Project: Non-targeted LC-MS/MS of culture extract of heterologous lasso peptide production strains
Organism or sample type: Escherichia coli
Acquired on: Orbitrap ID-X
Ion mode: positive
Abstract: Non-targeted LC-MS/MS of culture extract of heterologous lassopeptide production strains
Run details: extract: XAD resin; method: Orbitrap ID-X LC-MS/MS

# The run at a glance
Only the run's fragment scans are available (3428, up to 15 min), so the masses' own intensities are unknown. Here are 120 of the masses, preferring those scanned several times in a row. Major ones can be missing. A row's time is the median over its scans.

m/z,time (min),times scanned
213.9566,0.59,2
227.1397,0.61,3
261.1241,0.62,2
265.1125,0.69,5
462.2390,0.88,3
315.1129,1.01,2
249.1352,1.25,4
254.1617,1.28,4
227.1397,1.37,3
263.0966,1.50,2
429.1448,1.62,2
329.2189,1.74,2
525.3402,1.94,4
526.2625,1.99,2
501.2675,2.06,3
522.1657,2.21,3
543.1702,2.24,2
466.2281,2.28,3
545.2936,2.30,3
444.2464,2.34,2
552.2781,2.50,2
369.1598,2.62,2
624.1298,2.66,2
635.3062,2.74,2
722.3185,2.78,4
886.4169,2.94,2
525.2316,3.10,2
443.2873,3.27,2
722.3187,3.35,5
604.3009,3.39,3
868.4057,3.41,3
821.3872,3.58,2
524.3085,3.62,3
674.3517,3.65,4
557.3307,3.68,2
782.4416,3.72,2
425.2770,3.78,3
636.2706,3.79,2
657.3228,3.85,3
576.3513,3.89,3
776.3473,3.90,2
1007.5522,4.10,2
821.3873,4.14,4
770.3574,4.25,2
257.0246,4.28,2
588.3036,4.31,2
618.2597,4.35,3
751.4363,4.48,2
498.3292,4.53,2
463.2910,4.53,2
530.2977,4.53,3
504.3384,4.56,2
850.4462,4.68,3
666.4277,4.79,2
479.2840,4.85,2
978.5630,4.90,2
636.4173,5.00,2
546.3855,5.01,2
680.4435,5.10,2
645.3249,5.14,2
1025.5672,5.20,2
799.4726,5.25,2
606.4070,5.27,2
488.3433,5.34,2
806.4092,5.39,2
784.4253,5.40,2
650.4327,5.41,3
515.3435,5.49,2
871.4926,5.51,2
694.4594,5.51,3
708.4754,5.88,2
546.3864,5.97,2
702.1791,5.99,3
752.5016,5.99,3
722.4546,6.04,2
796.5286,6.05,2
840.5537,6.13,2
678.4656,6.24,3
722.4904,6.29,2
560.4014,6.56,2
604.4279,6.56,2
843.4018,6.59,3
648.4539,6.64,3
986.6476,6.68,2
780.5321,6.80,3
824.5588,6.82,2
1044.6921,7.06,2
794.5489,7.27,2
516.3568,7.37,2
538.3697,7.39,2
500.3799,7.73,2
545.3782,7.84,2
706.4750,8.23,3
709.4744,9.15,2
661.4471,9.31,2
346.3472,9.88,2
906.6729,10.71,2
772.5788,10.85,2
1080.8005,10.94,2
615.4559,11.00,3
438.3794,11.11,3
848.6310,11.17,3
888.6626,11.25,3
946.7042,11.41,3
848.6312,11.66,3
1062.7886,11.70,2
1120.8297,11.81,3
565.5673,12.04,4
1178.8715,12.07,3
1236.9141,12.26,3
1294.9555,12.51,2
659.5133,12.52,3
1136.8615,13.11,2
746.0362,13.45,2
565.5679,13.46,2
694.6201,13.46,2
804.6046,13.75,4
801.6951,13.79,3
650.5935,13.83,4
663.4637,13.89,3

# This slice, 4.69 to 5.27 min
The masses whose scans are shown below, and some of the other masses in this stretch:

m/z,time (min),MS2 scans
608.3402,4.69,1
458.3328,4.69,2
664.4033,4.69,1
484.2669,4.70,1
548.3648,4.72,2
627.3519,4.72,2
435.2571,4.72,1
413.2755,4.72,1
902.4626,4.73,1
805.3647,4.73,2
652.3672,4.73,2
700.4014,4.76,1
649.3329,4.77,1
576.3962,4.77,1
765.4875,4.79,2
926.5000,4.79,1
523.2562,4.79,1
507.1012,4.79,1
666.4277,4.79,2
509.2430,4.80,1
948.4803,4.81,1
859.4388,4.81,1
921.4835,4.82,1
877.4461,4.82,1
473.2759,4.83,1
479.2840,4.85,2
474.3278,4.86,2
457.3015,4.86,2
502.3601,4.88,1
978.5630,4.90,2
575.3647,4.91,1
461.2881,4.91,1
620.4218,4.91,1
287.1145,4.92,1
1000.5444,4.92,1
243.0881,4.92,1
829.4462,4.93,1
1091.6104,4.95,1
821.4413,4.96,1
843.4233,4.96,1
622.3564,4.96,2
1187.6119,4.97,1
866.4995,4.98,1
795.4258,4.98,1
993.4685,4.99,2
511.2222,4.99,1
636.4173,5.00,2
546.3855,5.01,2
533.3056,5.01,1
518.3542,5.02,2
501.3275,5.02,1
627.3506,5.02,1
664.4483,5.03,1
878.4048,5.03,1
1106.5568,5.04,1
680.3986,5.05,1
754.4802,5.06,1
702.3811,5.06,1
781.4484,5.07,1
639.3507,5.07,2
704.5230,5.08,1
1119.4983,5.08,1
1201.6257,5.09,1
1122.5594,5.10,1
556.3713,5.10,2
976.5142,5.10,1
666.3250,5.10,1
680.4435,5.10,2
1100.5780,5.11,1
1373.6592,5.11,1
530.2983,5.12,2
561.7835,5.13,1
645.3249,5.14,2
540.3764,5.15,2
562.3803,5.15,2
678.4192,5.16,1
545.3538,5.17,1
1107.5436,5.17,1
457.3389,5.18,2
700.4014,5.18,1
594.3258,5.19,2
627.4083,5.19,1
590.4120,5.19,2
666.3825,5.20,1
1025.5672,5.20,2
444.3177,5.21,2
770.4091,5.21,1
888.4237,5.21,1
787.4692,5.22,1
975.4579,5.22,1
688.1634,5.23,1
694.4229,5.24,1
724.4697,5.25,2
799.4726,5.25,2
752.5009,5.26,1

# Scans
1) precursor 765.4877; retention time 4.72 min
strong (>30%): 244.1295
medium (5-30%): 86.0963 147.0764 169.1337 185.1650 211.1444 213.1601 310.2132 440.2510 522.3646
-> Likely formula C37H64N8O9 ([M+H]+, ion C37H65N8O9+). Estimated probability 0.75.
Peaks:
- 440.2510 C20H34N5O6+
- 310.2132 C16H28N3O3+
- 244.1295 C10H18N3O4+
- 213.1601 C11H21N2O2+
- 211.1444 C11H19N2O2+
- 185.1650 C10H21N2O+
- 169.1337 C9H17N2O+
- 147.0764 C5H11N2O3+
- 86.0963 C5H12N+

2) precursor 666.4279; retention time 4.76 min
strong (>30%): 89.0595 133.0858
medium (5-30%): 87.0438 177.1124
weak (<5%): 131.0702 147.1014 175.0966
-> Likely formula C29H60O15 ([M+NH4]+, ion C29H64NO15+). Estimated probability 0.83. Likely class: Organooxygen compounds.
Peaks:
- 177.1124 C8H17O4+
- 131.0702 C6H11O3+
- 89.0595 C4H9O2+
- 87.0438 C4H7O2+
Ranked candidates for C29H60O15 [M+NH4]+:
- COCCOCCOCCOCCOCCOCCOCCOCCOCCOCCOCCOCCOCCOCCO, p=0.16
- OCCOCCOCCOCCOCCOCCOCCCOCCOCCOCCOCCOCCOCCOCCO (in silico), p=0.06
- none of these, p=0.78

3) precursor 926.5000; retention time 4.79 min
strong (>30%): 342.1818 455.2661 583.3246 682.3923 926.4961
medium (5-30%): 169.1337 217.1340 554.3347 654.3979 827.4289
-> Tentatively CCC(C)C(NC(=O)C(Cc1ccccc1)NC(=O)C1CCCN1C(=O)C1CCCN1C(=O)C(N)C(C)C)C(=O)NC(CCC(N)=O)C(=O)N1CCCC1C(=O)NC(CCC(=O)O)C(=O)O or a related isomer (C45H67N9O12, [M+H]+). Estimated probability 0.50.
Peaks:
- 926.4961 precursor
- 827.4289 C40H59N8O11+ (C5H9NO lost)
- 342.1818 C19H24N3O3+
- 217.1340 C13H17N2O+
- 169.1337 C9H17N2O+

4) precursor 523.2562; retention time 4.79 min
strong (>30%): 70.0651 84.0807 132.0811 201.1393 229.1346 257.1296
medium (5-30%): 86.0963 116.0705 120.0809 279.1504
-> Ion formula probably C28H35N4O6+. Estimated probability 0.59.
Peaks:
- 279.1504 C18H19N2O+
- 257.1296 C15H17N2O2+
- 229.1346 C14H17N2O+
- 201.1393 C13H17N2+
- 132.0811 C9H10N+
- 120.0809 C8H10N+
- 116.0705 C5H10NO2+
- 86.0963 C5H12N+
- 84.0807 C5H10N+
- 70.0651 C4H8N+

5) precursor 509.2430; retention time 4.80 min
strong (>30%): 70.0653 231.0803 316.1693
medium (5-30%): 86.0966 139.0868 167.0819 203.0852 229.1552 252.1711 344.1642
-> Fragments with one fitting formula: 167.0819 C8H11N2O2+, 139.0868 C7H11N2O+, 86.0966 C5H12N+, 70.0653 C4H8N+. Possible markers: 70.0653 (proline immonium). No confident formula. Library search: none.

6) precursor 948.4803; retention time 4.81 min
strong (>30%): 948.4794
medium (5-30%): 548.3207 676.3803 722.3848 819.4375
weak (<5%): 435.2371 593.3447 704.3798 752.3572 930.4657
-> Comes out with scan 3, and together they fit one molecule, C45H67N9O12, as [M+H]+ there and [M+Na]+ here. So this ion is probably C45H67N9NaO12+.
Peaks:
- 948.4794 precursor
- 819.4375 C40H60N8NaO9+

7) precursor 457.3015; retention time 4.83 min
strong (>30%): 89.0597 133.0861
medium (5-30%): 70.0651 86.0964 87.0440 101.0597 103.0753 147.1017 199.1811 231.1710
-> Fragments with one fitting formula: 147.1017 C7H15O3+, 103.0753 C5H11O2+, 101.0597 C5H9O2+, 89.0597 C4H9O2+, 87.0440 C4H7O2+, 86.0964 C5H12N+, 70.0651 C4H8N+. Possible markers: 89.0597 (polyethylene glycol unit), 86.0964 (leucine or isoleucine immonium), 70.0651 (proline immonium). No confident formula. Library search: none.

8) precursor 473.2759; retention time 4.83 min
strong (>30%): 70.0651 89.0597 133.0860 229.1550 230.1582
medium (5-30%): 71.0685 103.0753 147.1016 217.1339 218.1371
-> Composition C25H37N4O5+; not identified further. Estimated probability 1.00.
Peaks:
- 229.1550 C11H21N2O3+
- 217.1339 C13H17N2O+
- 147.1016 C7H15O3+
- 103.0753 C5H11O2+
- 70.0651 C4H8N+

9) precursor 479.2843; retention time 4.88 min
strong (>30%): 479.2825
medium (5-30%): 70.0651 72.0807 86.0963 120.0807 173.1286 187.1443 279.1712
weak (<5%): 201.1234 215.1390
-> Fragments with one fitting formula: 173.1286 C8H17N2O2+, 120.0807 C8H10N+, 86.0963 C5H12N+, 72.0807 C4H10N+, 70.0651 C4H8N+. Possible markers: 120.0807 (phenylalanine immonium), 86.0963 (leucine or isoleucine immonium), 70.0651 (proline immonium). No confident formula. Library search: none.

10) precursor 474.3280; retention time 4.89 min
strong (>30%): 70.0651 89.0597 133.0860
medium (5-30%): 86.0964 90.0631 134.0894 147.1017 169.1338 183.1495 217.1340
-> Composition C21H48NO10+; not identified further. A better scan would help confirm this. Estimated probability 0.95.
Peaks:
- 147.1017 C7H15O3+
- 89.0597 C4H9O2+

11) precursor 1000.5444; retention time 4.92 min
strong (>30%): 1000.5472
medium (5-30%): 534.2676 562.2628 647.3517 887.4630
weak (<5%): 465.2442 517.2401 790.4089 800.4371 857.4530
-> Likely formula C45H75N11O13 ([M+Na]+, ion C45H75N11NaO13+). Another ion of the same compound would help confirm this. Estimated probability 0.72.

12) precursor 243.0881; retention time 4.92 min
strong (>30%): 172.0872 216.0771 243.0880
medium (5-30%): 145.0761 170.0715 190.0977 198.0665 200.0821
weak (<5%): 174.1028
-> [M+H]+, C12H10N4O2, Cc1cc2nc3nc(O)nc(O)c3nc2cc1C, lumichrome [level 2].
Peaks:
- 243.0880 precursor
- 216.0771 C11H10N3O2+ (HCN lost)
- 200.0821 C11H10N3O+ (HNCO lost)
- 198.0665 C11H8N3O+ (CH3NO lost)
- 172.0872 C10H10N3+ (C2HNO2 lost)
- 170.0715 C10H8N3+ (C2H3NO2 lost)
- 145.0761 C9H9N2+ (C3H2N2O2 lost)

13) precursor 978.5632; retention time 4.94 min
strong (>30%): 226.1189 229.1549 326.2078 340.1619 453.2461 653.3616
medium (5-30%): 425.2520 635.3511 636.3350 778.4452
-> Appears at about the same time as scan 11, and the two masses fit one molecule, C45H75N11O13, as [M+Na]+ there and [M+H]+ here. That would make the ion C45H76N11O13+.
Peaks:
- 229.1549 C11H21N2O3+
- 226.1189 C10H16N3O3+

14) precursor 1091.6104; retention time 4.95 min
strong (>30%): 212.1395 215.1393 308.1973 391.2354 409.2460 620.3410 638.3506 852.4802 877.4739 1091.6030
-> No confident formula. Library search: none.

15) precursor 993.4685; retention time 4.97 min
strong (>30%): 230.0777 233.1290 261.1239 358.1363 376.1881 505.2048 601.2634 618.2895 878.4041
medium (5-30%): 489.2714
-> Likely formula C47H64N10O14 ([M+H]+, ion C47H65N10O14+). Estimated probability 0.74.
Peaks:
- 261.1239 C14H17N2O3+
- 233.1290 C13H17N2O2+

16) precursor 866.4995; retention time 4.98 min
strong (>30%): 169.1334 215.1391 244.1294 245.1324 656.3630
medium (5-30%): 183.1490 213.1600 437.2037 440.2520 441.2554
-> Fragments with one fitting formula: 169.1334 C9H17N2O+. No confident formula. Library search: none.

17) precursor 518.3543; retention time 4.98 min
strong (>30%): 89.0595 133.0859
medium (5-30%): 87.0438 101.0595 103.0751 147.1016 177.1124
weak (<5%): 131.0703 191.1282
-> Likely formula C23H48O11 ([M+NH4]+, ion C23H52NO11+). Estimated probability 0.96.
Peaks:
- 191.1282 C9H19O4+
- 177.1124 C8H17O4+
- 147.1016 C7H15O3+
- 103.0751 C5H11O2+
- 101.0595 C5H9O2+
- 89.0595 C4H9O2+
- 87.0438 C4H7O2+

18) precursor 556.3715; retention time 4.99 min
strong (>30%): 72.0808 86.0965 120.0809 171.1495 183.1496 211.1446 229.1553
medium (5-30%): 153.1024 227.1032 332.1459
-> Likely formula C27H49N5O7 ([M+H]+, ion C27H50N5O7+). Estimated probability 0.99.
Peaks:
- 332.1459 C13H22N3O7+
- 229.1553 C11H21N2O3+
- 227.1032 C10H15N2O4+
- 211.1446 C11H19N2O2+
- 183.1496 C10H19N2O+
- 171.1495 C9H19N2O+
- 153.1024 C8H13N2O+
- 120.0809 C8H10N+
- 86.0965 C5H12N+
- 72.0808 C4H10N+

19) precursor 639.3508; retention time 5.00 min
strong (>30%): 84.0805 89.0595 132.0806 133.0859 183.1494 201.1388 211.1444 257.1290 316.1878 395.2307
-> Likely formula C33H46N6O7 ([M+H]+, ion C33H47N6O7+). A better scan would help confirm this. Estimated probability 0.82.
Peaks:
- 316.1878 C14H26N3O5+
- 257.1290 C15H17N2O2+
- 211.1444 C11H19N2O2+
- 201.1388 C13H17N2+
- 183.1494 C10H19N2O+
- 132.0806 C9H10N+
- 84.0805 C5H10N+

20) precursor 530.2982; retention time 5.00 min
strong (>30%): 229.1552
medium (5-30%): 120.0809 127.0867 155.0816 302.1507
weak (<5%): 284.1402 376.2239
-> Likely formula C27H39N5O6 ([M+H]+, ion C27H40N5O6+). Estimated probability 0.98.
Peaks:
- 376.2239 C20H30N3O4+
- 302.1507 C16H20N3O3+
- 284.1402 C16H18N3O2+
- 229.1552 C11H21N2O3+
- 155.0816 C7H11N2O2+
- 127.0867 C6H11N2O+
- 120.0809 C8H10N+
Ranked candidates for C27H39N5O6 [M+H]+:
- CCC(C)C(NC(=O)C1CCCN1C(=O)C(Cc1ccccc1)NC(=O)C1CCCN1C(=O)CN)C(=O)O, p=0.49
- CC(C)CC(NC(=O)C1CCCN1C(=O)C(Cc1ccccc1)NC(=O)C1CCCN1C(=O)CN)C(=O)O, p=0.21
- none of these, p=0.30

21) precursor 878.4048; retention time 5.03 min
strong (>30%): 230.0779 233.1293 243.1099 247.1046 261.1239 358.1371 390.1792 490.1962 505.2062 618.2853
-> No confident formula. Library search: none.

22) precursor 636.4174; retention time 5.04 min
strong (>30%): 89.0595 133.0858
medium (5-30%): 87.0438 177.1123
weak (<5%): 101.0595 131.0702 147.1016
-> Likely formula C28H58O14 ([M+NH4]+, ion C28H62NO14+). Estimated probability 0.93. Likely class: Organooxygen compounds.
Peaks:
- 177.1123 C8H17O4+
- 147.1016 C7H15O3+
- 131.0702 C6H11O3+
- 89.0595 C4H9O2+
- 87.0438 C4H7O2+
Ranked candidates for C28H58O14 [M+NH4]+:
- CCOCCOCCOCCOCCOCCOCCOCCOCCOCCOCCOCCOCCOCCO, p=0.19
- OCCOCCOCCOCCOCCOCCOCCCCOCCOCCOCCOCCOCCOCCO (in silico), p=0.13
- none of these, p=0.68

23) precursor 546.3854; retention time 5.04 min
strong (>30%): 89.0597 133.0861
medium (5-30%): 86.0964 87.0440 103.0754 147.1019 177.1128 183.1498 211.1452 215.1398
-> Likely formula C25H52O11 ([M+NH4]+, ion C25H56NO11+). Estimated probability 0.89. Likely class: Organooxygen compounds.
Peaks:
- 177.1128 C8H17O4+
- 147.1019 C7H15O3+
- 103.0754 C5H11O2+
- 89.0597 C4H9O2+
- 87.0440 C4H7O2+

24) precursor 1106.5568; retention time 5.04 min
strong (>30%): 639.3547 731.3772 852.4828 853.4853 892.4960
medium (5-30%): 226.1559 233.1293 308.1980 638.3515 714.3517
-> Likely formula C53H75N11O15 ([M+H]+, ion C53H76N11O15+). A better scan would help confirm this. Estimated probability 0.78.
Peaks:
- 308.1980 C16H26N3O3+
- 233.1293 C13H17N2O2+
- 226.1559 C11H20N3O2+

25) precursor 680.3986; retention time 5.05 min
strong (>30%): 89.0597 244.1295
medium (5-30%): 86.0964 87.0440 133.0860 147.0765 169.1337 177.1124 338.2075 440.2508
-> Likely formula C32H53N7O9 ([M+H]+, ion C32H54N7O9+). A better scan would help confirm this. Estimated probability 0.77.
Peaks:
- 440.2508 C20H34N5O6+
- 338.2075 C17H28N3O4+
- 244.1295 C10H18N3O4+
- 169.1337 C9H17N2O+
- 147.0765 C5H11N2O3+
- 87.0440 C4H7O2+
- 86.0964 C5H12N+

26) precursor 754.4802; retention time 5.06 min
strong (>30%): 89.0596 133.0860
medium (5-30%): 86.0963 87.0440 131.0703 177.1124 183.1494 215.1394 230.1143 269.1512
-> Likely formula C33H68O17 ([M+NH4]+, ion C33H72NO17+). Estimated probability 0.72.
Peaks:
- 177.1124 C8H17O4+
- 131.0703 C6H11O3+
- 89.0596 C4H9O2+
- 87.0440 C4H7O2+
Ranked candidates for C33H68O17 [M+NH4]+:
- COCCOCCOCCOCCOCCOCCOCCOCCOCCOCCOCCOCCOCCOCCOCCOCCO, p=0.38
- OCCCOCCOCCOCCOCCOCCOCCOCCOCCOCCOCCOCCOCCOCCOCCOCCO, p=0.21
- none of these, p=0.41

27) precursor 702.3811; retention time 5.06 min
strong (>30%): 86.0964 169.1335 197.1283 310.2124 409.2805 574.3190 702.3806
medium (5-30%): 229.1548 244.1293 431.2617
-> Elutes with scan 25, and together they fit one molecule, C32H53N7O9, as [M+H]+ there and [M+Na]+ here. Without that clue: Ion formula probably C29H52N9O11+. Estimated probability 0.56.
Peaks:
- 702.3806 precursor
- 574.3190 C24H44N7O9+
- 310.2124 C16H28N3O3+
- 244.1293 C10H18N3O4+
- 229.1548 C11H21N2O3+
- 197.1283 C10H17N2O2+
- 169.1335 C9H17N2O+
- 86.0964 C5H12N+

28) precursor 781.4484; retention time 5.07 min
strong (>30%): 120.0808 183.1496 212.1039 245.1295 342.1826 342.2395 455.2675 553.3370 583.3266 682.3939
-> Fragments with one fitting formula: 120.0808 C8H10N+. Possible markers: 120.0808 (phenylalanine immonium). No confident formula. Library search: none.

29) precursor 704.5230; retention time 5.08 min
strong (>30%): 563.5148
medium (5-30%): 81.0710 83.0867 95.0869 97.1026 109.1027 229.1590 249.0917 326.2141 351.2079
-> Composition C38H75NO8P+; not identified further. Estimated probability 0.91. Likely class: Glycerophospholipids.
Peaks:
- 563.5148 C33H72O4P+
- 351.2079 C20H32O3P+
- 249.0917 C17H13O2+
- 229.1590 C16H21O+

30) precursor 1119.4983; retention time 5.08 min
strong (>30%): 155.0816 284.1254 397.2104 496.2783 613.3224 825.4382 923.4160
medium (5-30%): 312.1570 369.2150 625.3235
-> Fragments with one fitting formula: 155.0816 C7H11N2O2+. No confident formula. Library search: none.

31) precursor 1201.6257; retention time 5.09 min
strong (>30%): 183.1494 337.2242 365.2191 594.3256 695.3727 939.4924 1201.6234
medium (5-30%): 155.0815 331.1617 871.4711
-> Tentatively CCC(C)C(NC(=O)C1CCCN1C(=O)CNC(=O)C1CCCN1C(=O)C(Cc1ccccc1)NC(=O)C1CCCN1C(=O)C(N)Cc1ccc(O)cc1)C(=O)N1CCCC1C(=O)NC(CC(N)=O)C(=O)NC(CO)C(=O)NC(CC(C)C)C(=O)O or a related isomer (C59H84N12O15, [M+H]+). Estimated probability 0.50.
Peaks:
- 1201.6234 precursor
- 337.2242 C17H29N4O3+
- 183.1494 C10H19N2O+
- 155.0815 C7H11N2O2+

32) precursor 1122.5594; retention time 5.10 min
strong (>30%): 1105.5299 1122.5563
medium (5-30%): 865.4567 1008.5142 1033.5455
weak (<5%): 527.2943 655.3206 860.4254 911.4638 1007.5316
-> Tentatively CCC(C)C(NC(=O)C1CCCN1C(=O)CNC(=O)C1CCCN1C(=O)C(Cc1ccccc1)NC(=O)C1CCCN1C(=O)C(Cc1ccc(O)cc1)NC(=O)C(N)C(C)C)C(=O)N1CCCC1C(=O)NC(CC(N)=O)C(=O)O or a related isomer (C55H77N11O13, [M+Na]+). Another ion of the same compound would help confirm this. Estimated probability 0.54.
Peaks:
- 1122.5563 precursor
- 1105.5299 C55H74N10NaO13+ (NH3 lost)

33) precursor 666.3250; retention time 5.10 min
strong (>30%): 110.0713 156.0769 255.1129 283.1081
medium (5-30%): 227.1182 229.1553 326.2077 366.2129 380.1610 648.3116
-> Precursor loses H2O to 648.3116. Formula candidates: C32H48N3O12+, score 0.52. If right, neutral C32H47N3O12, [M+H]+. Assuming C32H48N3O12+: fragments: 648.3116 C32H46N3O11+, 366.2129 C16H32NO8+, 326.2077 C16H28N3O4+, 283.1081 C16H15N2O3+, 255.1129 C15H15N2O2+, 229.1553 C11H21N2O3+, 227.1182 C14H15N2O+, 156.0769 C6H10N3O2+, 110.0713 C5H8N3+. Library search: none.

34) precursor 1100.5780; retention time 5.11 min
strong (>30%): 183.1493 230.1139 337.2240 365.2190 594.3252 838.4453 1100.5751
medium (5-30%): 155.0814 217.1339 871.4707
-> Elutes with scan 32, and together they fit one molecule, C55H77N11O13, as [M+Na]+ there and [M+H]+ here. That would make the ion C55H78N11O13+.
Peaks:
- 1100.5751 precursor
- 337.2240 C17H29N4O3+
- 230.1139 C9H16N3O4+
- 217.1339 C13H17N2O+
- 183.1493 C10H19N2O+
- 155.0814 C7H11N2O2+

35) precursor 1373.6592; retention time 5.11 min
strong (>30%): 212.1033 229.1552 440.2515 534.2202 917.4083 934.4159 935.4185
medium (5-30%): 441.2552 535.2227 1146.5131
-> No confident formula. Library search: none.

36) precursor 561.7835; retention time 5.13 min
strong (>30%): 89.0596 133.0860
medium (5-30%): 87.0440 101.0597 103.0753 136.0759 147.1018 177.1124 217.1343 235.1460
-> Fragments with one fitting formula: 147.1018 C7H15O3+, 136.0759 C8H10NO+, 103.0753 C5H11O2+, 101.0597 C5H9O2+, 89.0596 C4H9O2+, 87.0440 C4H7O2+. Possible markers: 136.0759 (tyrosine immonium), 89.0596 (polyethylene glycol unit). No confident formula. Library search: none.

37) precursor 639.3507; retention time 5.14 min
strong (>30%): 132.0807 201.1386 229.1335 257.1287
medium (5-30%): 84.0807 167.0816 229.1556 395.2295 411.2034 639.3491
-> Likely formula C33H46N6O7 ([M+H]+, ion C33H47N6O7+). Estimated probability 0.97.
Peaks:
- 639.3491 precursor
- 411.2034 C22H27N4O4+
- 395.2295 C19H31N4O5+
- 257.1287 C15H17N2O2+
- 229.1556 C11H21N2O3+
- 229.1335 C14H17N2O+
- 201.1386 C13H17N2+
- 167.0816 C8H11N2O2+
- 132.0807 C9H10N+
- 84.0807 C5H10N+

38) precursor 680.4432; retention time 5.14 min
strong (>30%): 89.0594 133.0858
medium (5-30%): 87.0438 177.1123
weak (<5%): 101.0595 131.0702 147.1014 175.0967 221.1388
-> Tentatively OCCOCCOCCOCCOCCOCCOCCCCOCCOCCOCCOCCOCCOCCOCCO or a related isomer (C30H62O15, [M+NH4]+). Estimated probability 0.52.
Peaks:
- 177.1123 C8H17O4+
- 131.0702 C6H11O3+
- 89.0594 C4H9O2+
- 87.0438 C4H7O2+

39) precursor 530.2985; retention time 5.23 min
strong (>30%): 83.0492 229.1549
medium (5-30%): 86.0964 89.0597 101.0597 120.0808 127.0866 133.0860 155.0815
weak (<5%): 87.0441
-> Tentatively CCC(C)C(NC(=O)C1CCCN1C(=O)C(Cc1ccccc1)NC(=O)C1CCCN1C(=O)CN)C(=O)O or a related isomer (C27H39N5O6, [M+H]+). Estimated probability 0.51.
Peaks:
- 229.1549 C11H21N2O3+
- 155.0815 C7H11N2O2+
- 127.0866 C6H11N2O+
- 120.0808 C8H10N+
- 101.0597 C5H9O2+
- 87.0441 C4H7O2+
- 86.0964 C5H12N+
- 83.0492 C5H7O+

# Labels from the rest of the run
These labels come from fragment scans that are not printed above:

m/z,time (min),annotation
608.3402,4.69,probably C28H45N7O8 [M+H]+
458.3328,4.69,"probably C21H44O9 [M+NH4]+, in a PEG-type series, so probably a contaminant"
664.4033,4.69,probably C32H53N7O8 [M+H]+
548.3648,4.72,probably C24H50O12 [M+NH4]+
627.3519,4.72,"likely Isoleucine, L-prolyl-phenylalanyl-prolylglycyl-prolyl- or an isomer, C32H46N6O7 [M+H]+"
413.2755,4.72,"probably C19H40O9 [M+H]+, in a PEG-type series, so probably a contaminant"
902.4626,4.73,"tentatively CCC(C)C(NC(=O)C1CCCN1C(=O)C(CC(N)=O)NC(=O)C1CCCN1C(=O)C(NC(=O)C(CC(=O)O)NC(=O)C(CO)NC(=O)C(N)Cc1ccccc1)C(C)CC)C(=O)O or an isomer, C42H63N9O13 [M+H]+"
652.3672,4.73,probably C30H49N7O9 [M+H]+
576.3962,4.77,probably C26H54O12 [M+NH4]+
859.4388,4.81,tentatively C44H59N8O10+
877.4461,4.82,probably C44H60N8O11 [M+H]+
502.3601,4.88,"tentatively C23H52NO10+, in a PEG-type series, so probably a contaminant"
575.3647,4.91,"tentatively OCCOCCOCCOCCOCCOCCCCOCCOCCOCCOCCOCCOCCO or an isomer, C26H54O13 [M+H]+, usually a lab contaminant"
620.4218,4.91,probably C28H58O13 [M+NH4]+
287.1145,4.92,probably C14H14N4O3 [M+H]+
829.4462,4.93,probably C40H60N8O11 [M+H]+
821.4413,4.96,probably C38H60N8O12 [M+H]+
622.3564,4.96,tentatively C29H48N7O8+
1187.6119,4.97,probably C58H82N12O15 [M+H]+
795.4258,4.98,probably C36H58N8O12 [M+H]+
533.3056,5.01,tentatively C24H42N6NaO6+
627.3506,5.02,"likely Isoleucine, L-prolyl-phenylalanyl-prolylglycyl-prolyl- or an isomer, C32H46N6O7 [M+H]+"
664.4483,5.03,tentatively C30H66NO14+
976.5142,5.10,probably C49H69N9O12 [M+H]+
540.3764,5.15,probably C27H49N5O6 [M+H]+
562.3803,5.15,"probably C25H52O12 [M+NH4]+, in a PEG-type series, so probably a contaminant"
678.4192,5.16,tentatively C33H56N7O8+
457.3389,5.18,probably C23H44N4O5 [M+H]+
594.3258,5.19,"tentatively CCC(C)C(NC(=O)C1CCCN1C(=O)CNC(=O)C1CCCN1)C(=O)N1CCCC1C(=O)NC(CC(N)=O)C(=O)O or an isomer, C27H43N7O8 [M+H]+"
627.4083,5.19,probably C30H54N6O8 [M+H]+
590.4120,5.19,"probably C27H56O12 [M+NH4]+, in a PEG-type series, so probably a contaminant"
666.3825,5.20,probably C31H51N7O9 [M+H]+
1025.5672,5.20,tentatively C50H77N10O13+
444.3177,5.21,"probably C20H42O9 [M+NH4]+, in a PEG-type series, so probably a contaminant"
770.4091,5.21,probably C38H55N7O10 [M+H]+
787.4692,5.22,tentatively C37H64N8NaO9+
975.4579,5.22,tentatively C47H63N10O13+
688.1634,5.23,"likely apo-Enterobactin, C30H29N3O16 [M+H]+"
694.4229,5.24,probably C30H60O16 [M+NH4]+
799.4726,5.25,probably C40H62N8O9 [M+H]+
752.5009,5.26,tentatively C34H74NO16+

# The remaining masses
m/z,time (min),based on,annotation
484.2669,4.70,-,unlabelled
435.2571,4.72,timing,"probably [M+Na]+ of the molecule that gives 413.2755 (C19H40O9), in a PEG-type series, so probably a contaminant"
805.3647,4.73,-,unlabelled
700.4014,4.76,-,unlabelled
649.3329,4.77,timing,probably [M+Na]+ of the molecule that gives 627.3519 (C32H46N6O7)
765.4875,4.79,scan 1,probably C37H64N8O9 [M+H]+
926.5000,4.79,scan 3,"tentatively CCC(C)C(NC(=O)C(Cc1ccccc1)NC(=O)C1CCCN1C(=O)C1CCCN1C(=O)C(N)C(C)C)C(=O)NC(CCC(N)=O)C(=O)N1CCCC1C(=O)NC(CCC(=O)O)C(=O)O or an isomer, C45H67N9O12 [M+H]+"
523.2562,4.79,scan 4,tentatively C28H35N4O6+
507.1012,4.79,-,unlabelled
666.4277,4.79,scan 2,probably C29H60O15 [M+NH4]+
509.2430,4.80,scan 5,unlabelled
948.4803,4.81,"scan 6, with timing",probably [M+Na]+ of the molecule that gives 926.5000 (C45H67N9O12)
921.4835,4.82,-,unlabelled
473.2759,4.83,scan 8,C25H37N4O5+
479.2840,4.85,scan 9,unlabelled
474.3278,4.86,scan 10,"probably C21H48NO10+, in a PEG-type series, so probably a contaminant"
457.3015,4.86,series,"likely an ethoxylated polymer, one of a series with steps of C2H4O"
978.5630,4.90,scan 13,probably C45H75N11O13 [M+H]+
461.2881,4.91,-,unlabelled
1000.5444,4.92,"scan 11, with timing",probably [M+Na]+ of the molecule that gives 978.5630 (C45H75N11O13)
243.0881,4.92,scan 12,"putatively lumichrome, C12H10N4O2 [M+H]+"
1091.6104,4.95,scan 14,unlabelled
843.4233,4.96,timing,probably [M+Na]+ of the molecule that gives 821.4413 (C38H60N8O12)
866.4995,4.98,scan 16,unlabelled
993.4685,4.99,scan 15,probably C47H64N10O14 [M+H]+
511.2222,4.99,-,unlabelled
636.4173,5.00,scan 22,probably C28H58O14 [M+NH4]+
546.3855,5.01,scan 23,"probably C25H52O11 [M+NH4]+, in a PEG-type series, so probably a contaminant"
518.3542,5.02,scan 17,"probably C23H48O11 [M+NH4]+, in a PEG-type series, so probably a contaminant"
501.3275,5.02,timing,"probably [M+H]+ of the molecule that gives 518.3542 (C23H48O11), in a PEG-type series, so probably a contaminant"
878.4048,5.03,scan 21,unlabelled
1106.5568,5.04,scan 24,probably C53H75N11O15 [M+H]+
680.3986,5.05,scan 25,probably C32H53N7O9 [M+H]+
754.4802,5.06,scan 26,probably C33H68O17 [M+NH4]+
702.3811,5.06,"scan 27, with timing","tentatively C29H52N9O11+, though it may just be [M+Na]+ of the molecule that gives 680.3986 (C32H53N7O9)"
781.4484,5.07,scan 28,unlabelled
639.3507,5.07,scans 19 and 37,probably C33H46N6O7 [M+H]+
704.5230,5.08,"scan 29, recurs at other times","C38H75NO8P+ (perhaps background, or a peak's tail)"
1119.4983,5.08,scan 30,unlabelled
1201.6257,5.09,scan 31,"tentatively CCC(C)C(NC(=O)C1CCCN1C(=O)CNC(=O)C1CCCN1C(=O)C(Cc1ccccc1)NC(=O)C1CCCN1C(=O)C(N)Cc1ccc(O)cc1)C(=O)N1CCCC1C(=O)NC(CC(N)=O)C(=O)NC(CO)C(=O)NC(CC(C)C)C(=O)O or an isomer, C59H84N12O15 [M+H]+"
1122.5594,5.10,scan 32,"tentatively CCC(C)C(NC(=O)C1CCCN1C(=O)CNC(=O)C1CCCN1C(=O)C(Cc1ccccc1)NC(=O)C1CCCN1C(=O)C(Cc1ccc(O)cc1)NC(=O)C(N)C(C)C)C(=O)N1CCCC1C(=O)NC(CC(N)=O)C(=O)O or an isomer, C55H77N11O13 [M+Na]+"
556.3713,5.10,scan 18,probably C27H49N5O7 [M+H]+
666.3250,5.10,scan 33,unlabelled
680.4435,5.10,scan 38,"tentatively OCCOCCOCCOCCOCCOCCOCCCCOCCOCCOCCOCCOCCOCCOCCO or an isomer, C30H62O15 [M+NH4]+, usually a lab contaminant"
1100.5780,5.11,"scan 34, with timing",probably [M+H]+ of the molecule that gives 1122.5594 (C55H77N11O13)
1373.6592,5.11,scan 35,unlabelled
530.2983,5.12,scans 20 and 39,"tentatively CCC(C)C(NC(=O)C1CCCN1C(=O)C(Cc1ccccc1)NC(=O)C1CCCN1C(=O)CN)C(=O)O or an isomer, C27H39N5O6 [M+H]+"
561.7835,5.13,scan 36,unlabelled
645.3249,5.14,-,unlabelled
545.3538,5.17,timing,"probably [M+H]+ of the molecule that gives 562.3803 (C25H52O12), in a PEG-type series, so probably a contaminant"
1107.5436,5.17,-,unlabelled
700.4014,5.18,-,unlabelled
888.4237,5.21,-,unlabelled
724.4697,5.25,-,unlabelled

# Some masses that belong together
- At 4.72 min, 2 masses probably come from one molecule, likely Isoleucine, L-prolyl-phenylalanyl-prolylglycyl-prolyl- or an isomer (C32H46N6O7): 627.3519 [M+H]+ and 649.3329 [M+Na]+.
- At 4.72 min, 2 masses probably come from one molecule, C19H40O9, in a PEG-type series, so probably a contaminant: 413.2755 [M+H]+ and 435.2571 [M+Na]+.
- At 4.79 min, 2 masses probably come from one molecule, tentatively CCC(C)C(NC(=O)C(Cc1ccccc1)NC(=O)C1CCCN1C(=O)C1CCCN1C(=O)C(N)C(C)C)C(=O)NC(CCC(N)=O)C(=O)N1CCCC1C(=O)NC(CCC(=O)O)C(=O)O or an isomer (C45H67N9O12): 926.5000 [M+H]+ and 948.4803 [M+Na]+.
- At 4.90 min, 2 masses probably come from one molecule, C45H75N11O13: 978.5630 [M+H]+ and 1000.5444 [M+Na]+.
- At 4.96 min, 2 masses probably come from one molecule, C38H60N8O12: 821.4413 [M+H]+ and 843.4233 [M+Na]+.
- At 5.02 min, 2 masses probably come from one molecule, C23H48O11, in a PEG-type series, so probably a contaminant: 518.3542 [M+NH4]+ and 501.3275 [M+H]+.
- At 5.10 min, 2 masses probably come from one molecule, tentatively CCC(C)C(NC(=O)C1CCCN1C(=O)CNC(=O)C1CCCN1C(=O)C(Cc1ccccc1)NC(=O)C1CCCN1C(=O)C(Cc1ccc(O)cc1)NC(=O)C(N)C(C)C)C(=O)N1CCCC1C(=O)NC(CC(N)=O)C(=O)O or an isomer (C55H77N11O13): 1122.5594 [M+Na]+ and 1100.5780 [M+H]+.
- At 5.15 min, 2 masses probably come from one molecule, C25H52O12, in a PEG-type series, so probably a contaminant: 562.3803 [M+NH4]+ and 545.3538 [M+H]+.